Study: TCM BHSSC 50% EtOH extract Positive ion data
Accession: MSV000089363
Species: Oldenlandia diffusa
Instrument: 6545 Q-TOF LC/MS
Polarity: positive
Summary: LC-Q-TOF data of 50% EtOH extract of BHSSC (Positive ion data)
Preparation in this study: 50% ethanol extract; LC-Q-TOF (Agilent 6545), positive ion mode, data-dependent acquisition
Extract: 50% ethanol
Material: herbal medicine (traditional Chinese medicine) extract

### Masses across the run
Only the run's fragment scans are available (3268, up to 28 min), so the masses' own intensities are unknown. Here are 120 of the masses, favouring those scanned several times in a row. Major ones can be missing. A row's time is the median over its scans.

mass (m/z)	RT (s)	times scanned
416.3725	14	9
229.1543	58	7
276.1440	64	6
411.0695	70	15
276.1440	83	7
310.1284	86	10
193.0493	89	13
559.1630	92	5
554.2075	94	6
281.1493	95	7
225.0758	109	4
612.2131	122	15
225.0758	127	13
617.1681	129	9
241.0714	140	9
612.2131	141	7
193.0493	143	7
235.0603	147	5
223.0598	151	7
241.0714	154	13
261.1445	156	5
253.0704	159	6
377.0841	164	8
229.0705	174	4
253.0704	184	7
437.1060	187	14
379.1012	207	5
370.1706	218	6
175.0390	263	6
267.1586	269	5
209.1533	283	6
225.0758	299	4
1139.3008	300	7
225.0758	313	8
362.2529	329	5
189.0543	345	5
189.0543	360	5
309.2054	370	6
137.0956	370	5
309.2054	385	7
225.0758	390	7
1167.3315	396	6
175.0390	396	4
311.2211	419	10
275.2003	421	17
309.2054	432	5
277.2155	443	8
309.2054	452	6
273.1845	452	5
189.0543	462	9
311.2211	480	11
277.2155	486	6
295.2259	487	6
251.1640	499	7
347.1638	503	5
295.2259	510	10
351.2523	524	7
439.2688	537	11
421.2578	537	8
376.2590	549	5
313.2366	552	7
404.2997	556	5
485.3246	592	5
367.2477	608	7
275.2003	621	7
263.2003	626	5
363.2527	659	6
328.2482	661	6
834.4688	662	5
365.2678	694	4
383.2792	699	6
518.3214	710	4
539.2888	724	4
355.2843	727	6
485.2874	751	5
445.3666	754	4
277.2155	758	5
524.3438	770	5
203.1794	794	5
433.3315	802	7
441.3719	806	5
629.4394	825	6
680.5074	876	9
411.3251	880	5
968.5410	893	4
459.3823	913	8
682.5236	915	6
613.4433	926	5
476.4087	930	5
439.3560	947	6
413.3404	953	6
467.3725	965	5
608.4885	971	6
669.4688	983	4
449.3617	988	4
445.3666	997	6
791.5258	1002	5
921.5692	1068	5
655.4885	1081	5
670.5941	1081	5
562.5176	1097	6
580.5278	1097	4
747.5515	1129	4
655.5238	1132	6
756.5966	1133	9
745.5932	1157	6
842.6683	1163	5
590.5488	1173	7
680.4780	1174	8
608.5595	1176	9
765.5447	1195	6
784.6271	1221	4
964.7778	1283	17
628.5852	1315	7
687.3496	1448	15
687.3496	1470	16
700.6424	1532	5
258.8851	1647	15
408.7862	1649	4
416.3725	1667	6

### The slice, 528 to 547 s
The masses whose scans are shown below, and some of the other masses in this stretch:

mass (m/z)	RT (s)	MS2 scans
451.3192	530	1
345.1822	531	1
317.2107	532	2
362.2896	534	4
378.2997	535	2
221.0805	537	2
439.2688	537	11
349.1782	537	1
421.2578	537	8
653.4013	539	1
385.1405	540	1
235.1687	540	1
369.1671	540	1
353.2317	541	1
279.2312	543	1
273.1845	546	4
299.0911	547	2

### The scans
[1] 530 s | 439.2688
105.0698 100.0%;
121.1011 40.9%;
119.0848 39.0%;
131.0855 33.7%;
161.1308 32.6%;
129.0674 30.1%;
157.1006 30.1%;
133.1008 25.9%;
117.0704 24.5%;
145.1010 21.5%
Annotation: Tentative composition C24H39O7+. This ion alone may not settle the call.
Peaks:
m/z 161.1308 C12H17+
m/z 157.1006 C12H13+
m/z 145.1010 C11H13+
m/z 131.0855 C10H11+
m/z 119.0848 C9H11+
m/z 105.0698 C8H9+

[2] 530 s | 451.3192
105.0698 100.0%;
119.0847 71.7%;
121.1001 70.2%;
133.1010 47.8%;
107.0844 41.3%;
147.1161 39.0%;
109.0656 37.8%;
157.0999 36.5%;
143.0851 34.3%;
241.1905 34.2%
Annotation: Composition C30H43O3+; not identified further.
Peaks:
m/z 157.0999 C12H13+
m/z 147.1161 C11H15+
m/z 143.0851 C11H11+
m/z 119.0847 C9H11+
m/z 107.0844 C8H11+
m/z 105.0698 C8H9+

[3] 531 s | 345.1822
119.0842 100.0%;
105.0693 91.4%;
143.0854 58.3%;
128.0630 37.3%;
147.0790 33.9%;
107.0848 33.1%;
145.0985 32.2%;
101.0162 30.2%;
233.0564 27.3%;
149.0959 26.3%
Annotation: Small ions: 149.0959 C10H13O+, 143.0854 C11H11+, 107.0848 C8H11+, 105.0693 C8H9+.

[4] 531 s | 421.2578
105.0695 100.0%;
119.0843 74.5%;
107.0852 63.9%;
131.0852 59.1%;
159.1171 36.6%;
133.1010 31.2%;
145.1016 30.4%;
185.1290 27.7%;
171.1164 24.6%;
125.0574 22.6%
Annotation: Composition C24H37O6+; not identified further.
Peaks:
m/z 171.1164 C13H15+
m/z 131.0852 C10H11+
m/z 119.0843 C9H11+
m/z 107.0852 C8H11+
m/z 105.0695 C8H9+

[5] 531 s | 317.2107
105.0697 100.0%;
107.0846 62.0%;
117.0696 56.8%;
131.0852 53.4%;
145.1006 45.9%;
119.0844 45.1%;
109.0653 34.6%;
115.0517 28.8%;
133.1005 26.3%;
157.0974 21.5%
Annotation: Ion C20H29O3+, likely [M+H]+ of C20H28O3; structure open.
Peaks:
m/z 145.1006 C11H13+
m/z 131.0852 C10H11+
m/z 119.0844 C9H11+
m/z 117.0696 C9H9+
m/z 107.0846 C8H11+
m/z 105.0697 C8H9+

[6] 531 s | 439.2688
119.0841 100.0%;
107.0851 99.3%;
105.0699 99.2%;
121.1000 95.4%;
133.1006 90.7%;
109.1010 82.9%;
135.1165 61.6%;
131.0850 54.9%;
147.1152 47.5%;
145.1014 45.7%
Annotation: Small ions: 135.1165 C10H15+, 131.0850 C10H11+, 109.1010 C8H13+, 107.0851 C8H11+, 105.0699 C8H9+.

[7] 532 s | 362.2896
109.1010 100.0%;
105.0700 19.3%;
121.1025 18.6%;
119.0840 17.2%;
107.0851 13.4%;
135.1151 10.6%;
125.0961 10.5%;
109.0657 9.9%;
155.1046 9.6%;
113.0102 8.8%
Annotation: Composition C19H40NO5+; not identified further.
Peaks:
m/z 125.0961 C8H13O+
m/z 119.0840 C9H11+
m/z 109.1010 C8H13+
m/z 107.0851 C8H11+
m/z 105.0700 C8H9+

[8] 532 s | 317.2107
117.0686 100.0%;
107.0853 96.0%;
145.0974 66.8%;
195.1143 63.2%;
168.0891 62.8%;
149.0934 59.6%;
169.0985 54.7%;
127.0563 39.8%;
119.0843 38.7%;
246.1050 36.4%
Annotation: Ion C20H29O3+, likely [M+H]+ of C20H28O3; structure open. Some main peaks are unassigned, so the spectrum may be mixed.

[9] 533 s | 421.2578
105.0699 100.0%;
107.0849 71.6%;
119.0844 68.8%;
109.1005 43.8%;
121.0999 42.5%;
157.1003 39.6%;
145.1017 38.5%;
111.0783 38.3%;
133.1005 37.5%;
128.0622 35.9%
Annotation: Composition C24H37O6+; not identified further.
Peaks:
m/z 157.1003 C12H13+
m/z 128.0622 C10H8+•
m/z 119.0844 C9H11+
m/z 109.1005 C8H13+
m/z 107.0849 C8H11+
m/z 105.0699 C8H9+

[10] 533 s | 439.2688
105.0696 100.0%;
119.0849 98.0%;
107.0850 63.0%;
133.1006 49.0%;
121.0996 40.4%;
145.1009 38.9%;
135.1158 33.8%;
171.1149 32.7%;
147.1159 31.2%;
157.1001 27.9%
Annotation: Tentative composition C24H39O7+. This ion alone may not settle the call.
Peaks:
m/z 157.1001 C12H13+
m/z 147.1159 C11H15+
m/z 145.1009 C11H13+
m/z 135.1158 C10H15+
m/z 119.0849 C9H11+
m/z 107.0850 C8H11+
m/z 105.0696 C8H9+

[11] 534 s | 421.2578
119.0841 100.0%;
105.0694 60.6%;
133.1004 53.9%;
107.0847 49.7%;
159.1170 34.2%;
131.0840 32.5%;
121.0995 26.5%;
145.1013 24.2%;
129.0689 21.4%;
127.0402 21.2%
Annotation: Tentative composition C24H37O6+.
Peaks:
m/z 159.1170 C12H15+
m/z 145.1013 C11H13+
m/z 131.0840 C10H11+
m/z 129.0689 C10H9+
m/z 119.0841 C9H11+
m/z 107.0847 C8H11+
m/z 105.0694 C8H9+

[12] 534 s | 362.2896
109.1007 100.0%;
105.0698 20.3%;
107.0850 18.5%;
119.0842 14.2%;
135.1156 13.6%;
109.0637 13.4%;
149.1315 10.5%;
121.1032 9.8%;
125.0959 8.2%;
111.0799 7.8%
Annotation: Composition C19H40NO5+; not identified further.
Peaks:
m/z 149.1315 C11H17+
m/z 135.1156 C10H15+
m/z 125.0959 C8H13O+
m/z 119.0842 C9H11+
m/z 111.0799 C7H11O+
m/z 109.1007 C8H13+
m/z 109.0637 C7H9O+
m/z 107.0850 C8H11+
m/z 105.0698 C8H9+

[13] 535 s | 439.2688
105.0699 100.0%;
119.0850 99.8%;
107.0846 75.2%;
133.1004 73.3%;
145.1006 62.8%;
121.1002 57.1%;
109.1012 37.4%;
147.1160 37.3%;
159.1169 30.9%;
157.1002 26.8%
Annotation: Tentative composition C24H39O7+. This ion alone may not settle the call.
Peaks:
m/z 159.1169 C12H15+
m/z 157.1002 C12H13+
m/z 147.1160 C11H15+
m/z 145.1006 C11H13+
m/z 119.0850 C9H11+
m/z 109.1012 C8H13+
m/z 107.0846 C8H11+
m/z 105.0699 C8H9+

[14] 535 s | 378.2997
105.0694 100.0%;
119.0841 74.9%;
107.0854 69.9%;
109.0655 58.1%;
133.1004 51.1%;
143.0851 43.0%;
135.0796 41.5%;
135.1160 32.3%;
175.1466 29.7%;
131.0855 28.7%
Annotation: Composition C23H40NO3+; not identified further.
Peaks:
m/z 175.1466 C13H19+
m/z 143.0851 C11H11+
m/z 135.1160 C10H15+
m/z 135.0796 C9H11O+
m/z 131.0855 C10H11+
m/z 119.0841 C9H11+
m/z 107.0854 C8H11+
m/z 105.0694 C8H9+

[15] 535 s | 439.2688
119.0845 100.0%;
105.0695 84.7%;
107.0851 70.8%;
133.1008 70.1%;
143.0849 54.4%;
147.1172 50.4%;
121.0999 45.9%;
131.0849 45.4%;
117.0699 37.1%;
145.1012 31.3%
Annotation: Tentative composition C24H39O7+. This ion alone may not settle the call.
Peaks:
m/z 145.1012 C11H13+
m/z 143.0849 C11H11+
m/z 131.0849 C10H11+
m/z 119.0845 C9H11+
m/z 117.0699 C9H9+
m/z 107.0851 C8H11+
m/z 105.0695 C8H9+

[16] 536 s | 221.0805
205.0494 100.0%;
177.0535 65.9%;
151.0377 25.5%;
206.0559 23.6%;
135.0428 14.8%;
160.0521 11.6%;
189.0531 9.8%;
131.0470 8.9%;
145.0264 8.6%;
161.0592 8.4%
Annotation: Ion C12H13O4+, likely [M+H]+ of C12H12O4; structure open.
Ranked candidates for C12H12O4 [M+H]+:
3,7-dimethoxy-2-methylchromen-4-one, COc1ccc2c(=O)c(OC)c(C)oc2c1 (0.16)
other (0.84)
Peaks:
m/z 206.0559 C11H10O4+•
m/z 205.0494 C11H9O4+
m/z 189.0531 C11H9O3+
m/z 177.0535 C10H9O3+
m/z 161.0592 C10H9O2+
m/z 160.0521 C10H8O2+•
m/z 151.0377 C8H7O3+
m/z 135.0428 C8H7O2+

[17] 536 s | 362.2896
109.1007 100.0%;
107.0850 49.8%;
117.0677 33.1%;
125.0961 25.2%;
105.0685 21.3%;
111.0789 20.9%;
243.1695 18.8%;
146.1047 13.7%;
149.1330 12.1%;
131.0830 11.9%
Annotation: Composition C19H40NO5+; not identified further.
Peaks:
m/z 125.0961 C8H13O+
m/z 111.0789 C7H11O+
m/z 109.1007 C8H13+
m/z 107.0850 C8H11+
m/z 105.0685 C8H9+

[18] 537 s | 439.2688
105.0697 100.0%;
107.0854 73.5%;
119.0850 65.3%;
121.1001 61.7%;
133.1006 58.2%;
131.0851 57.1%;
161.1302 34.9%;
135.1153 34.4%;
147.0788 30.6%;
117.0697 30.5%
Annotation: Tentative composition C24H39O7+. This ion alone may not settle the call.
Peaks:
m/z 147.0788 C10H11O+
m/z 135.1153 C10H15+
m/z 131.0851 C10H11+
m/z 119.0850 C9H11+
m/z 117.0697 C9H9+
m/z 107.0854 C8H11+
m/z 105.0697 C8H9+

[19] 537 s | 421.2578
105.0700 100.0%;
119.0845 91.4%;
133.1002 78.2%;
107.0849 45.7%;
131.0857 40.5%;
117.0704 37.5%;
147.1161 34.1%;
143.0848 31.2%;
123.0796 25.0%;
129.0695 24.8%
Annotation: Tentative composition C24H37O6+.
Peaks:
m/z 147.1161 C11H15+
m/z 143.0848 C11H11+
m/z 131.0857 C10H11+
m/z 129.0695 C10H9+
m/z 123.0796 C8H11O+
m/z 119.0845 C9H11+
m/z 107.0849 C8H11+
m/z 105.0700 C8H9+

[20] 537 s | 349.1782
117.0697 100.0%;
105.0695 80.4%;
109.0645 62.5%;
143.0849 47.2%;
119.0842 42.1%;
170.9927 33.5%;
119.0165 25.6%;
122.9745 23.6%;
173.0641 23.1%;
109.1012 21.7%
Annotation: Small ions: 143.0849 C11H11+, 117.0697 C9H9+, 109.1012 C8H13+, 109.0645 C7H9O+, 105.0695 C8H9+.

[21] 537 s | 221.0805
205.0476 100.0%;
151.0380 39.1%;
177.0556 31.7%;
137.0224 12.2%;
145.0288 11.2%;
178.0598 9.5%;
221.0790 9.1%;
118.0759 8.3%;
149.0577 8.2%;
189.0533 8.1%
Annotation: Ion C12H13O4+, likely [M+H]+ of C12H12O4; structure open.
Ranked candidates for C12H12O4 [M+H]+:
3,7-dimethoxy-2-methylchromen-4-one, COc1ccc2c(=O)c(OC)c(C)oc2c1 (0.17)
other (0.83)
Peaks:
m/z 221.0790 C12H13O4+ (precursor)
m/z 205.0476 C11H9O4+
m/z 189.0533 C11H9O3+
m/z 151.0380 C8H7O3+
m/z 137.0224 C7H5O3+

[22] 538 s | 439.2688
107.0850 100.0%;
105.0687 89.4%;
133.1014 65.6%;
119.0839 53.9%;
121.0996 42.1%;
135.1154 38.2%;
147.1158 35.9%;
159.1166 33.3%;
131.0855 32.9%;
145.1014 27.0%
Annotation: Tentative composition C24H39O7+. This ion alone may not settle the call.
Peaks:
m/z 159.1166 C12H15+
m/z 147.1158 C11H15+
m/z 145.1014 C11H13+
m/z 135.1154 C10H15+
m/z 131.0855 C10H11+
m/z 107.0850 C8H11+
m/z 105.0687 C8H9+

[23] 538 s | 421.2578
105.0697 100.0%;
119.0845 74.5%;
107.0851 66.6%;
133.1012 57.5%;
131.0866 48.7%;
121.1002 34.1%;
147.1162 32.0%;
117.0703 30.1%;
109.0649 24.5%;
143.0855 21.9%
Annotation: Composition C24H37O6+; not identified further.
Peaks:
m/z 147.1162 C11H15+
m/z 143.0855 C11H11+
m/z 119.0845 C9H11+
m/z 117.0703 C9H9+
m/z 109.0649 C7H9O+
m/z 107.0851 C8H11+
m/z 105.0697 C8H9+

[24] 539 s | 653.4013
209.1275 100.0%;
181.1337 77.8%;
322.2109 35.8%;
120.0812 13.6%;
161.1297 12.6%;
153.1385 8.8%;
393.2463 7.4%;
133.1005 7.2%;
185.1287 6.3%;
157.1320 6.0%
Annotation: Small ions: 153.1385 C9H17N2+.

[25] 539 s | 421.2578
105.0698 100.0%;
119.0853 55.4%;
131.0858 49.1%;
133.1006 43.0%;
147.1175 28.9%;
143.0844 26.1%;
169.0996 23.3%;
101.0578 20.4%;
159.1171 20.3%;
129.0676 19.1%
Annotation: Composition C24H37O6+; not identified further.
Peaks:
m/z 169.0996 C13H13+
m/z 143.0844 C11H11+
m/z 131.0858 C10H11+
m/z 119.0853 C9H11+
m/z 105.0698 C8H9+

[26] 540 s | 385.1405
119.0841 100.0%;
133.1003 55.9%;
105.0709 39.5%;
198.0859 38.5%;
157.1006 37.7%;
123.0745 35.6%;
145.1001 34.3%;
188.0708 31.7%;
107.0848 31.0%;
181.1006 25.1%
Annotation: Small ions: 157.1006 C12H13+, 145.1001 C11H13+, 107.0848 C8H11+.

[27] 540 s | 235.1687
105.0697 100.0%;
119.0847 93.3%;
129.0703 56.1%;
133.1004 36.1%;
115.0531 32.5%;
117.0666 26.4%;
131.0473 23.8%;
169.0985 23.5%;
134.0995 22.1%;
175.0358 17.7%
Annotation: Composition C15H23O2+; not identified further.
Peaks:
m/z 119.0847 C9H11+
m/z 115.0531 C9H7+
m/z 105.0697 C8H9+

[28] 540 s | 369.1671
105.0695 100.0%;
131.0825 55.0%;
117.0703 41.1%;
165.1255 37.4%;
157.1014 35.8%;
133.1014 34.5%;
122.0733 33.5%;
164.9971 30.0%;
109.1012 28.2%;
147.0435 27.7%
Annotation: Ion C20H26NaO5+, likely [M+Na]+ of C20H26O5; structure open. This ion alone may not settle the call.
Peaks:
m/z 147.0435 C9H7O2+
m/z 109.1012 C8H13+
m/z 105.0695 C8H9+

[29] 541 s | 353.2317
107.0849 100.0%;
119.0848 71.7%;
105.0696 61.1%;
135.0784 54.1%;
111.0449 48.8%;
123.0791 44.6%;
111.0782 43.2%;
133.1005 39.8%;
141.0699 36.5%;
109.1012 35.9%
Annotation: Composition C20H33O5+; not identified further.
Peaks:
m/z 141.0699 C11H9+
m/z 123.0791 C8H11O+
m/z 119.0848 C9H11+
m/z 109.1012 C8H13+
m/z 107.0849 C8H11+
m/z 105.0696 C8H9+

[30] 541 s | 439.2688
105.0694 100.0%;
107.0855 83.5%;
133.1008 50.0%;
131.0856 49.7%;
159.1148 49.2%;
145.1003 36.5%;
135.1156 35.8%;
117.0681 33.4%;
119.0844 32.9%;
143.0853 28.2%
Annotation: Tentative composition C24H39O7+. This ion alone may not settle the call.
Peaks:
m/z 145.1003 C11H13+
m/z 143.0853 C11H11+
m/z 135.1156 C10H15+
m/z 131.0856 C10H11+
m/z 119.0844 C9H11+
m/z 107.0855 C8H11+
m/z 105.0694 C8H9+

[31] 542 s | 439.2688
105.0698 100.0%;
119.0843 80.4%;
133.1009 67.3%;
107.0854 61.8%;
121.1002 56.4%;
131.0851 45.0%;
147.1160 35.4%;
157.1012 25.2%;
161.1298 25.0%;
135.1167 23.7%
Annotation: Tentative composition C24H39O7+. This ion alone may not settle the call.
Peaks:
m/z 157.1012 C12H13+
m/z 147.1160 C11H15+
m/z 135.1167 C10H15+
m/z 131.0851 C10H11+
m/z 119.0843 C9H11+
m/z 107.0854 C8H11+
m/z 105.0698 C8H9+

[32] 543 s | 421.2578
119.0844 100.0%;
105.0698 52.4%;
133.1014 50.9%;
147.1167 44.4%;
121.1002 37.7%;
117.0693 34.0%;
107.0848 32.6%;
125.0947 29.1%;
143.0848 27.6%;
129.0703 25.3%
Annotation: Composition C24H37O6+; not identified further.
Peaks:
m/z 147.1167 C11H15+
m/z 143.0848 C11H11+
m/z 125.0947 C8H13O+
m/z 119.0844 C9H11+
m/z 117.0693 C9H9+
m/z 107.0848 C8H11+
m/z 105.0698 C8H9+

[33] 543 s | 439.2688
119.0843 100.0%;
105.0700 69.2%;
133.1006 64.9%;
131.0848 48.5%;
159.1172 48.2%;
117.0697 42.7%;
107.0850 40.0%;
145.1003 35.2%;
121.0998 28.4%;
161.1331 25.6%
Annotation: Tentative composition C24H39O7+. This ion alone may not settle the call.
Peaks:
m/z 145.1003 C11H13+
m/z 131.0848 C10H11+
m/z 119.0843 C9H11+
m/z 117.0697 C9H9+
m/z 107.0850 C8H11+
m/z 105.0700 C8H9+

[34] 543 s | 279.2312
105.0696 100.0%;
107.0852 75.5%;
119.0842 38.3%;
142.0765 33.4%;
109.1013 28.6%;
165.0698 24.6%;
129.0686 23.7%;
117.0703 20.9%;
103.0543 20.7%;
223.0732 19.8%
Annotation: Ion C18H31O2+, likely [M+H]+ of C18H30O2; structure open.
Peaks:
m/z 129.0686 C10H9+
m/z 119.0842 C9H11+
m/z 109.1013 C8H13+
m/z 107.0852 C8H11+
m/z 105.0696 C8H9+
m/z 103.0543 C8H7+

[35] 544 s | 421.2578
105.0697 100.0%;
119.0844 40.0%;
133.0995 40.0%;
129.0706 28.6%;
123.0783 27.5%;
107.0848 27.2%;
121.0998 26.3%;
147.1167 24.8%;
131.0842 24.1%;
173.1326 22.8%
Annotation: Composition C24H37O6+; not identified further.
Peaks:
m/z 147.1167 C11H15+
m/z 131.0842 C10H11+
m/z 119.0844 C9H11+
m/z 107.0848 C8H11+
m/z 105.0697 C8H9+

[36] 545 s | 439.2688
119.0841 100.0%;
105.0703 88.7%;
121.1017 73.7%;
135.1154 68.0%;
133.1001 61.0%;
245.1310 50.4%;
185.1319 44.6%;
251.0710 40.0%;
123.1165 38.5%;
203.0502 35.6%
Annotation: Tentative composition C24H39O7+.

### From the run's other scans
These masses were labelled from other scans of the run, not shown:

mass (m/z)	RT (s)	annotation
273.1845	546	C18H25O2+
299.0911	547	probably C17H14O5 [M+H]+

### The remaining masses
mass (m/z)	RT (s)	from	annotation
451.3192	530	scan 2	C30H43O3+
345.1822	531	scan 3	unknown
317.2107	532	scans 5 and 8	probably C20H28O3 [M+H]+
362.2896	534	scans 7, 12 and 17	C19H40NO5+
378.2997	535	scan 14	C23H40NO3+
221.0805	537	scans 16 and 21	probably C12H12O4 [M+H]+
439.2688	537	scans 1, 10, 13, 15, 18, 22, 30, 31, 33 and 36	tentatively C24H39O7+
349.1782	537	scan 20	unknown
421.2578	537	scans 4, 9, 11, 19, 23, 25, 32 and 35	C24H37O6+
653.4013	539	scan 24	unknown
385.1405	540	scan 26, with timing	probably [M+K]+ of the molecule that gives 369.1671 (C20H26O5)
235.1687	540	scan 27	C15H23O2+
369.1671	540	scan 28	probably C20H26O5 [M+Na]+
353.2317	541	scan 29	C20H33O5+
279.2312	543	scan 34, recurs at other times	probably C18H30O2 [M+H]+ (perhaps background, or a peak's tail)

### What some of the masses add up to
- At 540 s, 2 masses probably come from one molecule, C20H26O5: 369.1671 [M+Na]+ and 385.1405 [M+K]+.